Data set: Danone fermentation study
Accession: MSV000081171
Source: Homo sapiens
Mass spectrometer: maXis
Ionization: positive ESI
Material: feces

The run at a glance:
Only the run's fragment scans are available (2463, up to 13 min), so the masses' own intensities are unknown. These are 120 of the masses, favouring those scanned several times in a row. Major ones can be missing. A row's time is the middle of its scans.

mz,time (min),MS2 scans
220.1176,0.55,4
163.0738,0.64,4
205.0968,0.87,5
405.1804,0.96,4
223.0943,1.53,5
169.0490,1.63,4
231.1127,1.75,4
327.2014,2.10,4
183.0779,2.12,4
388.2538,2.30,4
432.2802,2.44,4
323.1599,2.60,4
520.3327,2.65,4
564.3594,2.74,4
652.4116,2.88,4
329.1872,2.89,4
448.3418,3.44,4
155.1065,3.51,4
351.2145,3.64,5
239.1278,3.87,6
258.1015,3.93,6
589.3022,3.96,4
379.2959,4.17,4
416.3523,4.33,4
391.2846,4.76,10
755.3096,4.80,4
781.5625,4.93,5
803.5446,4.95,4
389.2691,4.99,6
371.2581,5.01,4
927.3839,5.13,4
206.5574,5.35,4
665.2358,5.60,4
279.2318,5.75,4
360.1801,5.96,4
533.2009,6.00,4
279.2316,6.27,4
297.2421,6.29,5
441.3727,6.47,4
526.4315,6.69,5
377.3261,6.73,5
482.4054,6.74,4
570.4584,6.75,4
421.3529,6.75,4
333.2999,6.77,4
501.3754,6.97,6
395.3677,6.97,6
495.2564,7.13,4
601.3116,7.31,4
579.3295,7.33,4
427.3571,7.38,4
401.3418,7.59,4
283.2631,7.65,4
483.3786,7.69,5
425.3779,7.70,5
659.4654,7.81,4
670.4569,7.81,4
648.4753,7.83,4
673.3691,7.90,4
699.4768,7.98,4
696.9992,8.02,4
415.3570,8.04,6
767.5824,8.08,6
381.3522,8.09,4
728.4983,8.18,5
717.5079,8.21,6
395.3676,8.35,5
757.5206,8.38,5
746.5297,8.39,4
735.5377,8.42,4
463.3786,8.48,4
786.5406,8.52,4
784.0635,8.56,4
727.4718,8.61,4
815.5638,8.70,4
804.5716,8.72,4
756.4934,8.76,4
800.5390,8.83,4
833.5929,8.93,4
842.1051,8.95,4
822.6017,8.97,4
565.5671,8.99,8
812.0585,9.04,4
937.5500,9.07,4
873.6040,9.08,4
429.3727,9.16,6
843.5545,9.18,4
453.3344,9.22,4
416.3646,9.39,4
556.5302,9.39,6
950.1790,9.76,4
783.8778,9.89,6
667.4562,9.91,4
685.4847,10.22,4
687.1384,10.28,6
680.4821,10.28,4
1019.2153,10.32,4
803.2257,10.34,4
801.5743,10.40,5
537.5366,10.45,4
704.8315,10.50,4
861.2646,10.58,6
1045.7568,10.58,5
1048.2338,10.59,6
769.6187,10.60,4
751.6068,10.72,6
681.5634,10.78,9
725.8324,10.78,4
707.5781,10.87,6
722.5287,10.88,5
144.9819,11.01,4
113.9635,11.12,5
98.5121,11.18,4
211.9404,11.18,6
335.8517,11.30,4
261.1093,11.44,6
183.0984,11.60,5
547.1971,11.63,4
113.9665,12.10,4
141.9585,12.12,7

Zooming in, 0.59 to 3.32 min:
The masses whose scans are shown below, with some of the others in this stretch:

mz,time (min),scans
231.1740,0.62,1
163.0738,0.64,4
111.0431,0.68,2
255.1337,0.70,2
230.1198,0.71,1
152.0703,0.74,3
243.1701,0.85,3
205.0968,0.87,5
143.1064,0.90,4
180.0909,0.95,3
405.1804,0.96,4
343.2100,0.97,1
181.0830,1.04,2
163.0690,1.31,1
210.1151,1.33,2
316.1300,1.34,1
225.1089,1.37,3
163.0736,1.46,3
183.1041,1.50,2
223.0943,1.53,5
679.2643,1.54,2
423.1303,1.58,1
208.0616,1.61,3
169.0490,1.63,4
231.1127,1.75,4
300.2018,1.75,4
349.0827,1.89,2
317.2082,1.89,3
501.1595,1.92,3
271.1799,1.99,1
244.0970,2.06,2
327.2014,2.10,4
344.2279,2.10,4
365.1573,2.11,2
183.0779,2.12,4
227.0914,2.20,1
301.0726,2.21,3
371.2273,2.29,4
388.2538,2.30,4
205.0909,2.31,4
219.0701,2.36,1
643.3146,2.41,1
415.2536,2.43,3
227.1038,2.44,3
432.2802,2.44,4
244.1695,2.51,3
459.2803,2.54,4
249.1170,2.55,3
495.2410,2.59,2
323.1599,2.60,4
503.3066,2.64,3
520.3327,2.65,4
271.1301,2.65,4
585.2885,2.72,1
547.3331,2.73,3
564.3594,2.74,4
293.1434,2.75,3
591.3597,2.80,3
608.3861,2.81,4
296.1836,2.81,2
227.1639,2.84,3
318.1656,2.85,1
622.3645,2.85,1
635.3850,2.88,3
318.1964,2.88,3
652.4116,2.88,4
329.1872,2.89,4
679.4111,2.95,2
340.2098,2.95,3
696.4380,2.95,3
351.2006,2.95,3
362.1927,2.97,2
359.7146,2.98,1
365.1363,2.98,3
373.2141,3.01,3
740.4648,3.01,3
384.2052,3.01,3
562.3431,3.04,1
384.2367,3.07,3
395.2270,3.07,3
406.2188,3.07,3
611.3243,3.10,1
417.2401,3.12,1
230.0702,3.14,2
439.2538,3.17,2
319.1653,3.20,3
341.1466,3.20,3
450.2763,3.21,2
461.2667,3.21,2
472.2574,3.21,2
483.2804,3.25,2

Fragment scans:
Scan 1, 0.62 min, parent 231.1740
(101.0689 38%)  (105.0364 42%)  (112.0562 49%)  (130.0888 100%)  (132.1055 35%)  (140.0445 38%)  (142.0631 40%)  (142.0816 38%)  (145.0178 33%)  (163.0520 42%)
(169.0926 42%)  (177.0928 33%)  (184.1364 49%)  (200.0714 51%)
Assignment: Not annotated.

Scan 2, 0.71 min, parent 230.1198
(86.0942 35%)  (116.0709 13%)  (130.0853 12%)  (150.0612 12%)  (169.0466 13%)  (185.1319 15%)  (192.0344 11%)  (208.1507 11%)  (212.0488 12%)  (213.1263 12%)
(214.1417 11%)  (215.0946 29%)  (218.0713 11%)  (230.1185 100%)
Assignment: Small ions: 116.0709 C5H10NO2+.

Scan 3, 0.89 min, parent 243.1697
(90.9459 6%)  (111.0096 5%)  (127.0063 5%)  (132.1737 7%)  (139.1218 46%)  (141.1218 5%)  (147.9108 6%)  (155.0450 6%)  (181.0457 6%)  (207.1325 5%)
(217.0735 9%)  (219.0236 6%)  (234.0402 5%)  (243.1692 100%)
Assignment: Not annotated.

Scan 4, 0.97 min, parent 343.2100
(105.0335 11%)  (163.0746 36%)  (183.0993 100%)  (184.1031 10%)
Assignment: Ion formula C16H32NaO6+; adduct and structure open.
Annotated peaks:
  183.0993: C8H16NaO3+
  163.0746: C10H11O2+
  105.0335: C7H5O+

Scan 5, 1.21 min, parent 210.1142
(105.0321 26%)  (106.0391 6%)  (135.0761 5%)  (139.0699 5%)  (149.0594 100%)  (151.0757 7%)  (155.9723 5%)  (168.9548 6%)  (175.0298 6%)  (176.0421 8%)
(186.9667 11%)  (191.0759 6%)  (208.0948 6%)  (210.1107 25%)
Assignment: Small ions: 151.0757 C9H11O2+.

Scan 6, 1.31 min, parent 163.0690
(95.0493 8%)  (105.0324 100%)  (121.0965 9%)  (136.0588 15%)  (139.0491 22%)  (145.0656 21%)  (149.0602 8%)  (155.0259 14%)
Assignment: Precursor loses HCN to 136.0588.

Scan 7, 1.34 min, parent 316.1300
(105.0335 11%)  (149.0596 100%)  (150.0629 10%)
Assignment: Candidate ion formulas, none certain: C16H18N3O4+, score 0.16.

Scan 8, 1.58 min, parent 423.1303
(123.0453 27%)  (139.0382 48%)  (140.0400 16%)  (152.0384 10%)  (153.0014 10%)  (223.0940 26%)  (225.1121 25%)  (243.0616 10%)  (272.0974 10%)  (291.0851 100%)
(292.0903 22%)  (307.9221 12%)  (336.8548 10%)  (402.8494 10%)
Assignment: Best ion formula, uncertain: C20H23O10+. Class: Flavonoids.
Annotated peaks:
  291.0851: C15H15O6+
  225.1121: C12H17O4+
  139.0382: C7H7O3+
Chance of each structure for C20H22O10 [M+H]+:
  Oc1ccc(C2Oc3cc(OC4OCC(O)C(O)C4O)cc(O)c3CC2O)cc1O: 0.15
  OCC1OC(Oc2cc(O)c3c(c2)OC(c2ccc(O)c(O)c2)C(O)C3)C(O)C1O: 0.05
  other: 0.80

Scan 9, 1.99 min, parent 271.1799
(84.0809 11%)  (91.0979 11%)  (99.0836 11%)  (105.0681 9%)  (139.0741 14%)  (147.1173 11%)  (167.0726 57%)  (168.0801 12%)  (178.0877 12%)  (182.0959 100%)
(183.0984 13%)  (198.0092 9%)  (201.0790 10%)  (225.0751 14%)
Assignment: Tentatively Doxylamine, CN(C)CCOC(C)(c1ccccc1)c1ccccn1 (C17H22N2O, [M+H]+). Class: Benzene and substituted derivatives.
Annotated peaks:
  182.0959: C13H12N+
  168.0801: C12H10N+
  167.0726: C12H9N+•
  147.1173: C11H15+
  84.0809: C5H10N+
Chance of each structure for C17H22N2O [M+H]+:
  Doxylamine, CN(C)CCOC(C)(c1ccccc1)c1ccccn1: 0.58
  other: 0.42

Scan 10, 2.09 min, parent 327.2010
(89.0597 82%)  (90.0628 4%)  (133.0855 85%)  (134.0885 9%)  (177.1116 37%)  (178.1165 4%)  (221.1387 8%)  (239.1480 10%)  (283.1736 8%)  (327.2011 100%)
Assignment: Ion formula C14H31O8+; adduct and structure open. Class: Organooxygen compounds.
Annotated peaks:
  327.2011: C14H31O8+ precursor
  283.1736: C12H27O7+
  239.1480: C10H23O6+
  221.1387: C10H21O5+
  177.1116: C8H17O4+
  133.0855: C6H13O3+
  89.0597: C4H9O2+

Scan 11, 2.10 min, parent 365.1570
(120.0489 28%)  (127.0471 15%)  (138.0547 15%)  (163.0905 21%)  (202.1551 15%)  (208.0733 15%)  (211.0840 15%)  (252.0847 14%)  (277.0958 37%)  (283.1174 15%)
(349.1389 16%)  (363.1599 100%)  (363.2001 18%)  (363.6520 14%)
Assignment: Small ions: 138.0547 C7H8NO2+.

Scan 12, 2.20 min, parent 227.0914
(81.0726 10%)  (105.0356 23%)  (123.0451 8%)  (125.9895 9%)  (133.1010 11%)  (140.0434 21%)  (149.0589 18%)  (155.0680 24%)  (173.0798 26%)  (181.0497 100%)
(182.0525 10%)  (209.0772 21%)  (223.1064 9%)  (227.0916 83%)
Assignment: Ion formula C11H15O5+; adduct and structure open.
Annotated peaks:
  227.0916: C11H15O5+ precursor
  181.0497: C9H9O4+
  173.0798: C8H13O4+
  149.0589: C9H9O2+
Chance of each structure for C11H14O5 [M+H]+:
  COc1cc(C(=O)CCO)cc(OC)c1O: 0.14
  3-hydroxy-1-(3-hydroxy-4,5-dimethoxyphenyl)propan-1-one, COc1cc(C(=O)CCO)cc(O)c1OC: 0.05
  other: 0.81

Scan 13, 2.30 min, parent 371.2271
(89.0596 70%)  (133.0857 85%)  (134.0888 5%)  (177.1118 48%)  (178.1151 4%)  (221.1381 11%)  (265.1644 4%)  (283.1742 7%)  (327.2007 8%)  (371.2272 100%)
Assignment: Ion formula C16H35O9+; adduct and structure open. Class: Organooxygen compounds.
Annotated peaks:
  371.2272: C16H35O9+ precursor
  327.2007: C14H31O8+
  283.1742: C12H27O7+
  265.1644: C12H25O6+
  221.1381: C10H21O5+
  177.1118: C8H17O4+
  133.0857: C6H13O3+
  89.0596: C4H9O2+

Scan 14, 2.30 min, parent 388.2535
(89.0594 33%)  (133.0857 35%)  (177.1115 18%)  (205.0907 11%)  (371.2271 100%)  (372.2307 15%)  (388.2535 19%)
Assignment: Octaethylene glycol, OCCOCCOCCOCCOCCOCCOCCOCCO; C16H34O9, [M+NH4]+. No standard was run. Class: Organooxygen compounds.
Annotated peaks:
  388.2535: C16H38NO9+ precursor
  371.2271: C16H35O9+
  177.1115: C8H17O4+ (piece *CCOCCOCCOCCO)
  133.0857: C6H13O3+ (piece *CCOCCOCCO)
  89.0594: C4H9O2+ (piece *CCOCCO)
Chance of each structure for C16H34O9 [M+NH4]+:
  Octaethylene glycol, OCCOCCOCCOCCOCCOCCOCCOCCO: 0.91
  other: 0.09

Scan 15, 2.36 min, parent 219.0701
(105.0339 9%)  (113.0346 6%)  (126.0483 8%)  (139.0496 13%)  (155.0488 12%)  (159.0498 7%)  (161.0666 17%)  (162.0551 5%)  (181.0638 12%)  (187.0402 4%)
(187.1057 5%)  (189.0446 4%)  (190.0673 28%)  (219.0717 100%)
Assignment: Precursor loses C2H4O2 to 159.0498.

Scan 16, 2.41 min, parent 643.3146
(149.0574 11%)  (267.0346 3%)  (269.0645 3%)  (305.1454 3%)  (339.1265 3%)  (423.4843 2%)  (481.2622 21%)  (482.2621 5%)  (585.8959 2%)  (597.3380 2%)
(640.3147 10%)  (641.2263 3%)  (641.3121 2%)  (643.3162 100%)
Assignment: Ion C26H52NaO16+, likely [M+Na]+ of C26H52O16; structure open. This scan alone may not settle the call.
Annotated peaks:
  643.3162: C26H52NaO16+ precursor
  481.2622: C20H42NaO11+
  269.0645: C12H13O7+
  267.0346: C8H11O10+
Chance of each structure for C26H52O16 [M+Na]+:
  OCCOCCOCCOCCOCCOCCOCCOCCOCCOCCOC1OC(CO)C(O)C(O)C1O (in silico): 0.11
  OCCOCCOCCOCCOCCOCCOCCOCCOCCOCCOCC1OC(O)C(O)C(O)C1O: 0.03
  other: 0.86

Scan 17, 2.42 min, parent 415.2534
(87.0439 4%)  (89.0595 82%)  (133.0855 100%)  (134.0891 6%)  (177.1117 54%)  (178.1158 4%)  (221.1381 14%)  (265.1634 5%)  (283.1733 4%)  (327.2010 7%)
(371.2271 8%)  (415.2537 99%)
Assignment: [M+H]+, C18H38O10, OCCOCCOCCOCCOCCOCCOCCOCCOCCO, Nonaethylene glycol [level 2]. (Organic oxygen compounds / Organooxygen compounds).
Annotated peaks:
  415.2537: C18H39O10+ precursor
  371.2271: C16H35O9+
  327.2010: C14H31O8+ (piece *OCCOCCOCCOCCOCCOCCOCCO)
  265.1634: C12H25O6+ (piece *CCOCCOCCOCCOCCOCCO)
  221.1381: C10H21O5+ (piece *CCOCCOCCOCCOCCO)
  177.1117: C8H17O4+ (piece *CCOCCOCCOCCO)
  133.0855: C6H13O3+ (piece *CCOCCOCCO)
  89.0595: C4H9O2+ (piece *CCOCCO)
  87.0439: C4H7O2+

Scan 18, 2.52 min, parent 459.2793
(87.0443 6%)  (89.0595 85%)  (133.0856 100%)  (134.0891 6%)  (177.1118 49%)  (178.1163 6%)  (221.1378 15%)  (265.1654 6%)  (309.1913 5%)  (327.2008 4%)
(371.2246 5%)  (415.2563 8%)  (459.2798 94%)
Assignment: C20H42O11, seen as [M+H]+. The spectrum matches decaethylene glycol, OCCOCCOCCOCCOCCOCCOCCOCCOCCOCCO (MSI level 2). Class: Organooxygen compounds.
Annotated peaks:
  459.2798: C20H43O11+ precursor
  327.2008: C14H31O8+ (piece *OCCOCCOCCOCCOCCOCCOCCO)
  309.1913: C14H29O7+ (piece *CCOCCOCCOCCOCCOCCOCCO)
  221.1378: C10H21O5+ (piece *CCOCCOCCOCCOCCO)
  177.1118: C8H17O4+ (piece *CCOCCOCCOCCO)
  133.0856: C6H13O3+ (piece *CCOCCOCCO)
  89.0595: C4H9O2+ (piece *CCOCCO)
  87.0443: C4H7O2+

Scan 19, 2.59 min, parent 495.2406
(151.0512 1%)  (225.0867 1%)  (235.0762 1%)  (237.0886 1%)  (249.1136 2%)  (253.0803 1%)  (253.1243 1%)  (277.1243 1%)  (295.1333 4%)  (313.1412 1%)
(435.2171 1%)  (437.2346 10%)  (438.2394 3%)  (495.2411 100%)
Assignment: Best ion formula, uncertain: C20H40NaO12+. This scan alone may not settle the call.
Annotated peaks:
  495.2411: C20H40NaO12+ precursor
  437.2346: C18H38NaO10+
  277.1243: C10H22NaO7+

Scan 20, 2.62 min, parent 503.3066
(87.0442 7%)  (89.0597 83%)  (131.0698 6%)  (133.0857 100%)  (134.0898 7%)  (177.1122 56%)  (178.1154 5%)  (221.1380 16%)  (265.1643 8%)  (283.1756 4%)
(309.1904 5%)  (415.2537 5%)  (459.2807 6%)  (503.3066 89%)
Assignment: [M+H]+ of undecaethylene glycol (C22H46O12); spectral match. C(COCCOCCOCCOCCOCCOCCOCCO)OCCOCCOCCO. (Organic oxygen compounds > Organooxygen compounds).
Annotated peaks:
  503.3066: C22H47O12+ precursor
  459.2807: C20H43O11+
  283.1756: C12H27O7+ (piece *OCCOCCOCCOCCOCCOCCO)
  265.1643: C12H25O6+ (piece *CCOCCOCCOCCOCCOCCO)
  221.1380: C10H21O5+ (piece *CCOCCOCCOCCOCCO)
  177.1122: C8H17O4+ (piece *CCOCCOCCOCCO)
  133.0857: C6H13O3+ (piece *CCOCCOCCO)
  131.0698: C6H11O3+
  89.0597: C4H9O2+ (piece *CCOCCO)
  87.0442: C4H7O2+

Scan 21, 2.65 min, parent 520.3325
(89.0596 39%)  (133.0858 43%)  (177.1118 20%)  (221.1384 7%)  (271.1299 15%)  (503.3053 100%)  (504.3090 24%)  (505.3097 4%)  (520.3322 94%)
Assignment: Appears at about the same time as scan 20, and the two masses fit one molecule, C22H46O12, as [M+H]+ there and [M+NH4]+ here. [M+NH4]+ of C22H46O12. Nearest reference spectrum undecaethylene glycol, OCCOCCOCCOCCOCCOCCOCCOCCOCCOCCOCCO; the fit is partial, so an isomer is as likely. Class: Organooxygen compounds.
Annotated peaks:
  520.3322: C22H50NO12+ precursor
  503.3053: C22H47O12+
  221.1384: C10H21O5+
  177.1118: C8H17O4+
  133.0858: C6H13O3+
  89.0596: C4H9O2+

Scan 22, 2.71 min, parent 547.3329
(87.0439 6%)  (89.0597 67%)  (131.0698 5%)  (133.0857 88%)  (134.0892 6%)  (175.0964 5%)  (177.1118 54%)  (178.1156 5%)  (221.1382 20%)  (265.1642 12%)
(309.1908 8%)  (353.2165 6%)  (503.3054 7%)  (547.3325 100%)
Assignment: Ion formula C24H51O13+; adduct and structure open. Class: Organooxygen compounds.
Annotated peaks:
  547.3325: C24H51O13+ precursor
  503.3054: C22H47O12+
  353.2165: C16H33O8+
  309.1908: C14H29O7+
  265.1642: C12H25O6+
  221.1382: C10H21O5+
  177.1118: C8H17O4+
  175.0964: C8H15O4+
  133.0857: C6H13O3+
  131.0698: C6H11O3+
  89.0597: C4H9O2+
  87.0439: C4H7O2+

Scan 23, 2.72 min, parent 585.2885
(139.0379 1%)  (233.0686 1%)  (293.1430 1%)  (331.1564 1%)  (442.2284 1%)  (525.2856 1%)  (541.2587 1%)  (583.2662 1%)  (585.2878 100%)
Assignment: Best ion formula, uncertain: C24H50KO13+. Another ion of the same compound would help confirm this.

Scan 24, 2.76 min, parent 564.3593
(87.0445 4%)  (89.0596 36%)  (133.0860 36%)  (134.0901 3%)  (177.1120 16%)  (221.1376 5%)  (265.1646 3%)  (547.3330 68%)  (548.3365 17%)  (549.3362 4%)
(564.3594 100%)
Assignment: [M+NH4]+ of C24H50O13. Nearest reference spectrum dodecaethylene glycol, OCCOCCOCCOCCOCCOCCOCCOCCOCCOCCOCCOCCO; the fit is partial, so an isomer is as likely. Compound class: Organic oxygen compounds / Organooxygen compounds.
Annotated peaks:
  564.3594: C24H54NO13+ precursor
  547.3330: C24H51O13+
  265.1646: C12H25O6+
  221.1376: C10H21O5+
  177.1120: C8H17O4+
  133.0860: C6H13O3+
  89.0596: C4H9O2+
  87.0445: C4H7O2+

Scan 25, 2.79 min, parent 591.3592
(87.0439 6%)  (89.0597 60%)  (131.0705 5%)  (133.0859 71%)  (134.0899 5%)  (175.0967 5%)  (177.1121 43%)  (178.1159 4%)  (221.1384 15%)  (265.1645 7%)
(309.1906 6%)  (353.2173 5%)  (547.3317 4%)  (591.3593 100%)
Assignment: [M+H]+ of C26H54O14. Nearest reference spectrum HO-PEG13-OH, OCCOCCOCCOCCOCCOCCOCCOCCOCCOCCOCCOCCOCCO; the fit is partial, so an isomer is as likely.
Annotated peaks:
  591.3593: C26H55O14+ precursor
  265.1645: C12H25O6+
  221.1384: C10H21O5+
  177.1121: C8H17O4+
  175.0967: C8H15O4+
  133.0859: C6H13O3+
  131.0705: C6H11O3+
  89.0597: C4H9O2+
  87.0439: C4H7O2+

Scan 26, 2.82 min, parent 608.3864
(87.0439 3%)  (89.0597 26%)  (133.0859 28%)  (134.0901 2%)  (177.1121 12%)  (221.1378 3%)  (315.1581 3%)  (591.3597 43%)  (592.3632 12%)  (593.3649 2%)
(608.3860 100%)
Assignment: Comes out with scan 25, and together they fit one molecule, C26H54O14, as [M+H]+ there and [M+NH4]+ here. Likely HO-PEG13-OH, OCCOCCOCCOCCOCCOCCOCCOCCOCCOCCOCCOCCOCCO (C26H54O14, [M+NH4]+). Class: Organooxygen compounds.
Annotated peaks:
  608.3860: C26H58NO14+ precursor
  591.3597: C26H55O14+
  315.1581: C19H23O4+
  221.1378: C10H21O5+ (piece *CCOCCOCCOCCOCCO)
  177.1121: C8H17O4+ (piece *CCOCCOCCOCCO)
  133.0859: C6H13O3+ (piece *CCOCCOCCO)
  89.0597: C4H9O2+ (piece *CCOCCO)
  87.0439: C4H7O2+
Chance of each structure for C26H54O14 [M+NH4]+:
  HO-PEG13-OH, OCCOCCOCCOCCOCCOCCOCCOCCOCCOCCOCCOCCOCCO: 0.86
  other: 0.14

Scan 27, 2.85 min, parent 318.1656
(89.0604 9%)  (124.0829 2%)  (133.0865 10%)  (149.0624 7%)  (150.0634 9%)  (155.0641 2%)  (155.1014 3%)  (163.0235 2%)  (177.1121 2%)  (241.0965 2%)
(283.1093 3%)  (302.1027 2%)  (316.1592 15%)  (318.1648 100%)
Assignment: No confident match or formula.

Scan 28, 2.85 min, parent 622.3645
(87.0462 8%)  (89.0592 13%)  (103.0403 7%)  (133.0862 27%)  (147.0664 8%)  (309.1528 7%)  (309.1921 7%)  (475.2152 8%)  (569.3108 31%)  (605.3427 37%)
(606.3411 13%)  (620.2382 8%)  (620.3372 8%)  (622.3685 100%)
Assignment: Small ions: 147.0664 C7H7N4+, 133.0862 C6H13O3+, 89.0592 C4H9O2+.

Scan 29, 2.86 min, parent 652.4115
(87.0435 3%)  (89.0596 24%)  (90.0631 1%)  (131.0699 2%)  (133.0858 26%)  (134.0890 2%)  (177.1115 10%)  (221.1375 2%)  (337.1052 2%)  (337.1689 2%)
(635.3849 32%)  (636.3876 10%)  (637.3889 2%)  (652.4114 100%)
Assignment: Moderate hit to HO-PEG14-OH, OCCOCCOCCOCCOCCOCCOCCOCCOCCOCCOCCOCCOCCOCCO; C28H58O15 as [M+NH4]+. The formula is firmer than the structure.
Annotated peaks:
  652.4114: C28H62NO15+ precursor
  635.3849: C28H59O15+
  221.1375: C10H21O5+
  177.1115: C8H17O4+
  133.0858: C6H13O3+
  131.0699: C6H11O3+
  89.0596: C4H9O2+
  87.0435: C4H7O2+

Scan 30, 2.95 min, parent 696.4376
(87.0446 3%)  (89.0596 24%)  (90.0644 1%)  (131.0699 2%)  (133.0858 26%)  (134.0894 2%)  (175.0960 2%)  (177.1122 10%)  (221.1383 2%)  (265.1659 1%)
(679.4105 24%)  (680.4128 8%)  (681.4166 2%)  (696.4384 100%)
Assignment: Likely HO-PEG15-OH, OCCOCCOCCOCCOCCOCCOCCOCCOCCOCCOCCOCCOCCOCCOCCO (C30H62O16, [M+NH4]+). Class: Organooxygen compounds.
Annotated peaks:
  696.4384: C30H66NO16+ precursor
  679.4105: C30H63O16+
  221.1383: C10H21O5+ (piece *CCOCCOCCOCCOCCO)
  177.1122: C8H17O4+ (piece *CCOCCOCCOCCO)
  175.0960: C8H15O4+
  133.0858: C6H13O3+ (piece *CCOCCOCCO)
  131.0699: C6H11O3+
  89.0596: C4H9O2+ (piece *CCOCCO)
  87.0446: C4H7O2+
Chance of each structure for C30H62O16 [M+NH4]+:
  HO-PEG15-OH, OCCOCCOCCOCCOCCOCCOCCOCCOCCOCCOCCOCCOCCOCCOCCO: 0.76
  other: 0.24

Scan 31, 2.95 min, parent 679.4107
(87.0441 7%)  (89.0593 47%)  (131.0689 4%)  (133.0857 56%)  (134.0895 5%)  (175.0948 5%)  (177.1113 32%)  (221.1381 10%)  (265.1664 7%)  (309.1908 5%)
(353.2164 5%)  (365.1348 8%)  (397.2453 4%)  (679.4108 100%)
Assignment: Elutes with scan 30, and the two masses fit one molecule, C30H62O16, as [M+NH4]+ there and [M+H]+ here. The ion is then C30H63O16+.
Annotated peaks:
  679.4108: C30H63O16+ precursor
  353.2164: C16H33O8+
  309.1908: C14H29O7+
  221.1381: C10H21O5+
  177.1113: C8H17O4+
  133.0857: C6H13O3+
  89.0593: C4H9O2+
  87.0441: C4H7O2+

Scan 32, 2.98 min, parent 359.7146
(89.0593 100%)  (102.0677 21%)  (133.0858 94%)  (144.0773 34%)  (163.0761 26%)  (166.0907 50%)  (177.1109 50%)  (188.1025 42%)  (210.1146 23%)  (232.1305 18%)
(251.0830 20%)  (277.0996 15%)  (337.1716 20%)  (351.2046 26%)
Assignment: Small ions: 133.0858 C6H13O3+, 89.0593 C4H9O2+.

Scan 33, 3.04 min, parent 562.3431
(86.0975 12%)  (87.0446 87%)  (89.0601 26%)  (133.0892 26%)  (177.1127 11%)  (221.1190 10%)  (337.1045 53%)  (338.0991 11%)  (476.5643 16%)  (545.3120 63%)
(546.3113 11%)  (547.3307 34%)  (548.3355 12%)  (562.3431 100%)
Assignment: Small ions: 89.0601 C4H9O2+, 87.0446 C4H7O2+.

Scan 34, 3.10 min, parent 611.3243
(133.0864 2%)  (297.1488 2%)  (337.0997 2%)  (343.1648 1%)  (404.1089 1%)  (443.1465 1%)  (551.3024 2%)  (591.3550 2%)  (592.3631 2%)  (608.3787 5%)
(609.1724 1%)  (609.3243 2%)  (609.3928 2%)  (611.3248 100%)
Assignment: Best ion formula, uncertain: C26H52NaO14+. Another ion of the same compound would help confirm this.

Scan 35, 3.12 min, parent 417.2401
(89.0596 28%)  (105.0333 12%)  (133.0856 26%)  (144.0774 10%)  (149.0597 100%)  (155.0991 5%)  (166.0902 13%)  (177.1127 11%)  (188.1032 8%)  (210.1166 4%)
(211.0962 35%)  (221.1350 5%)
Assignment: Candidate ion formulas, none certain: C21H38O6P+, score 0.62. The first would be C21H37O6P as [M+H]+. If C21H38O6P+: assigned ions: 149.0597 C9H9O2+, 105.0333 C7H5O+.

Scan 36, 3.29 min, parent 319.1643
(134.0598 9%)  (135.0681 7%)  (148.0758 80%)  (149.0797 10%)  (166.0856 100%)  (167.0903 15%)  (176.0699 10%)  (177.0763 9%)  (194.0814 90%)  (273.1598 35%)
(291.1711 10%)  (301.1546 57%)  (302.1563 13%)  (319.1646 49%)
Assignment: Ion C17H23N2O4+, likely [M+H]+ of C17H22N2O4; structure open.
Annotated peaks:
  319.1646: C17H23N2O4+ precursor
  301.1546: C17H21N2O3+
  291.1711: C16H23N2O3+
  273.1598: C16H21N2O2+
  194.0814: C10H12NO3+
  176.0699: C10H10NO2+
  166.0856: C9H12NO2+
  148.0758: C9H10NO+
  134.0598: C8H8NO+

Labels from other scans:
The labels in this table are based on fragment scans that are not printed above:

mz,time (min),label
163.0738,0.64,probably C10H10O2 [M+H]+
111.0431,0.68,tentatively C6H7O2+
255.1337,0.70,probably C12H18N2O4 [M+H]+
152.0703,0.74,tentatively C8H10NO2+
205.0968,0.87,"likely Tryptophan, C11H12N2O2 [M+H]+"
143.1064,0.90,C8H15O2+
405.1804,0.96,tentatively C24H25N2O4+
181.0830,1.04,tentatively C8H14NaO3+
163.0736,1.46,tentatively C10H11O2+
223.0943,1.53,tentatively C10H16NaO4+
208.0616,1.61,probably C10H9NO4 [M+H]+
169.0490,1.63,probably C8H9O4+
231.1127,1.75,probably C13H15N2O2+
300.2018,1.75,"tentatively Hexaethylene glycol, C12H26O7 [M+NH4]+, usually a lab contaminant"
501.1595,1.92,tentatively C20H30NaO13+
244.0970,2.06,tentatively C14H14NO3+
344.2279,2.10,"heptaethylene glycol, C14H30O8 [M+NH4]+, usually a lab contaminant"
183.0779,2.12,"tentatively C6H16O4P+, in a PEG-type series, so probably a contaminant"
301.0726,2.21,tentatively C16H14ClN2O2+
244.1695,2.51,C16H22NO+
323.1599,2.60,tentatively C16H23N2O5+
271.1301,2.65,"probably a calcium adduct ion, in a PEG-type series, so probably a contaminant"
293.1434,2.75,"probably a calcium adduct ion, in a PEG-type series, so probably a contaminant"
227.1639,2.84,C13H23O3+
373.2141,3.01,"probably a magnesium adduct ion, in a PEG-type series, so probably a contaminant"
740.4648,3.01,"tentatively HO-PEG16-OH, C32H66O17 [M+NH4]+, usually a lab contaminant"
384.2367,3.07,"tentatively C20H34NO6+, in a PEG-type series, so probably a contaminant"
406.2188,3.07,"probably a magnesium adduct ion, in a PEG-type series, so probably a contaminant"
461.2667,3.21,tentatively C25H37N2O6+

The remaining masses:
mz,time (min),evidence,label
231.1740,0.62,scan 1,no label
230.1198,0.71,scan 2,no label
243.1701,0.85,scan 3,no label
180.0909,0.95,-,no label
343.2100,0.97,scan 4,C16H32NaO6+
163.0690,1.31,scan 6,no label
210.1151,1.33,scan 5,no label
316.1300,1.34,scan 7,no label
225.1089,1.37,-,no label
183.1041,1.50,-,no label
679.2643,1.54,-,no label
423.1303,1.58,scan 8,tentatively C20H23O10+
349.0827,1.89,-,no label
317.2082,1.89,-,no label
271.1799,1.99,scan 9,"tentatively Doxylamine, C17H22N2O [M+H]+"
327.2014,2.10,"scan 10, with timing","probably [M+H]+ of the molecule that gives 344.2279 (heptaethylene glycol), usually a lab contaminant"
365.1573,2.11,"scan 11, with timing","probably [M+K]+ of the molecule that gives 344.2279 (heptaethylene glycol), usually a lab contaminant"
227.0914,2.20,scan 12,C11H15O5+
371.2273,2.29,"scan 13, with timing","probably [M+H]+ of the molecule that gives 388.2538 (Octaethylene glycol), usually a lab contaminant"
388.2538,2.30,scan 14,"Octaethylene glycol, C16H34O9 [M+NH4]+, usually a lab contaminant"
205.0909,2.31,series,"likely an ethoxylated polymer, one of a series 44.026 Da apart in neutral mass"
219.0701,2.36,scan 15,no label
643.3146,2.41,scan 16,probably C26H52O16 [M+Na]+
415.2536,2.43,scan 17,"putatively Nonaethylene glycol, C18H38O10 [M+H]+, usually a lab contaminant"
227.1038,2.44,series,"likely an ethoxylated polymer, one of a series 44.026 Da apart in neutral mass"
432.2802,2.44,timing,"probably [M+NH4]+ of the molecule that gives 415.2536 (putatively Nonaethylene glycol), usually a lab contaminant"
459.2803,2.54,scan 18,"putatively decaethylene glycol, C20H42O11 [M+H]+, usually a lab contaminant"
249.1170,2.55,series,"likely an ethoxylated polymer, one of a series 44.026 Da apart in neutral mass"
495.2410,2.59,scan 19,tentatively C20H40NaO12+
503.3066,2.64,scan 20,"putatively undecaethylene glycol, C22H46O12 [M+H]+, usually a lab contaminant"
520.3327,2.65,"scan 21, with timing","probably [M+NH4]+ of the molecule that gives 503.3066 (putatively undecaethylene glycol), usually a lab contaminant"
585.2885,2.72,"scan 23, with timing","probably [M+K]+ of the molecule that gives 564.3594 (tentatively dodecaethylene glycol or an isomer), usually a lab contaminant"
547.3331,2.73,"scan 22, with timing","probably [M+H]+ of the molecule that gives 564.3594 (tentatively dodecaethylene glycol or an isomer), usually a lab contaminant"
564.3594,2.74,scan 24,"tentatively dodecaethylene glycol or an isomer, C24H50O13 [M+NH4]+, usually a lab contaminant"
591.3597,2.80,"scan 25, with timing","probably [M+H]+ of the molecule that gives 608.3861 (likely HO-PEG13-OH), usually a lab contaminant"
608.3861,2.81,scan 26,"likely HO-PEG13-OH, C26H54O14 [M+NH4]+, usually a lab contaminant"
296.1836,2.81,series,"likely an ethoxylated polymer, one of a series 44.026 Da apart in neutral mass"
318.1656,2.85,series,"likely an ethoxylated polymer, one of a series 44.026 Da apart in neutral mass"
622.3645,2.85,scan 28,no label
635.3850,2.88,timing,"probably [M+H]+ of the molecule that gives 652.4116 (tentatively HO-PEG14-OH or an isomer), usually a lab contaminant"
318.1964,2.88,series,"likely an ethoxylated polymer, one of a series 44.026 Da apart in neutral mass"
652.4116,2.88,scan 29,"tentatively HO-PEG14-OH or an isomer, C28H58O15 [M+NH4]+, usually a lab contaminant"
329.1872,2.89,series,"likely an ethoxylated polymer, one of a series 44.026 Da apart in neutral mass"
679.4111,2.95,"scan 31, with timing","probably [M+H]+ of the molecule that gives 696.4380 (likely HO-PEG15-OH), usually a lab contaminant"
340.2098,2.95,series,"likely an ethoxylated polymer, one of a series 44.026 Da apart in neutral mass"
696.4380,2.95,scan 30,"likely HO-PEG15-OH, C30H62O16 [M+NH4]+, usually a lab contaminant"
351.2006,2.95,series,"likely an ethoxylated polymer, one of a series 44.026 Da apart in neutral mass"
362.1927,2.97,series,"likely an ethoxylated polymer, one of a series 44.026 Da apart in neutral mass"
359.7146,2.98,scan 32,no label
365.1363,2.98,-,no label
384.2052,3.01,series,"likely an ethoxylated polymer, one of a series 44.026 Da apart in neutral mass"
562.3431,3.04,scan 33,no label
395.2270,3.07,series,"likely an ethoxylated polymer, one of a series 44.026 Da apart in neutral mass"
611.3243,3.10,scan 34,tentatively C26H52NaO14+
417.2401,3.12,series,"likely an ethoxylated polymer, one of a series 44.026 Da apart in neutral mass"
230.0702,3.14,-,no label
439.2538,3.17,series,"likely an ethoxylated polymer, one of a series 44.026 Da apart in neutral mass"
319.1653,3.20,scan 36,probably C17H22N2O4 [M+H]+
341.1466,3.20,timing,probably [M+Na]+ of the molecule that gives 319.1653 (C17H22N2O4)
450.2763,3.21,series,"likely an ethoxylated polymer, one of a series 44.026 Da apart in neutral mass"
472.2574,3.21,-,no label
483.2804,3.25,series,"likely an ethoxylated polymer, one of a series 44.026 Da apart in neutral mass"

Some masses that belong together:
- At 2.10 min, 3 masses probably come from one molecule, heptaethylene glycol (C14H30O8), usually a lab contaminant: 344.2279 [M+NH4]+, 327.2014 [M+H]+ and 365.1573 [M+K]+.
- At 2.30 min, 2 masses probably come from one molecule, Octaethylene glycol (C16H34O9), usually a lab contaminant: 388.2538 [M+NH4]+ and 371.2273 [M+H]+.
- At 2.43 min, 2 masses probably come from one molecule, putatively Nonaethylene glycol (C18H38O10), usually a lab contaminant: 415.2536 [M+H]+ and 432.2802 [M+NH4]+.
- At 2.64 min, 2 masses probably come from one molecule, putatively undecaethylene glycol (C22H46O12), usually a lab contaminant: 503.3066 [M+H]+ and 520.3327 [M+NH4]+.
- At 2.74 min, 3 masses probably come from one molecule, tentatively dodecaethylene glycol or an isomer (C24H50O13), usually a lab contaminant: 564.3594 [M+NH4]+, 547.3331 [M+H]+ and 585.2885 [M+K]+.
- At 2.81 min, 2 masses probably come from one molecule, likely HO-PEG13-OH (C26H54O14), usually a lab contaminant: 608.3861 [M+NH4]+ and 591.3597 [M+H]+.
- At 2.88 min, 2 masses probably come from one molecule, tentatively HO-PEG14-OH or an isomer (C28H58O15), usually a lab contaminant: 652.4116 [M+NH4]+ and 635.3850 [M+H]+.
- At 2.95 min, 2 masses probably come from one molecule, likely HO-PEG15-OH (C30H62O16), usually a lab contaminant: 696.4380 [M+NH4]+ and 679.4111 [M+H]+.
- At 3.20 min, 2 masses probably come from one molecule, C17H22N2O4: 319.1653 [M+H]+ and 341.1466 [M+Na]+.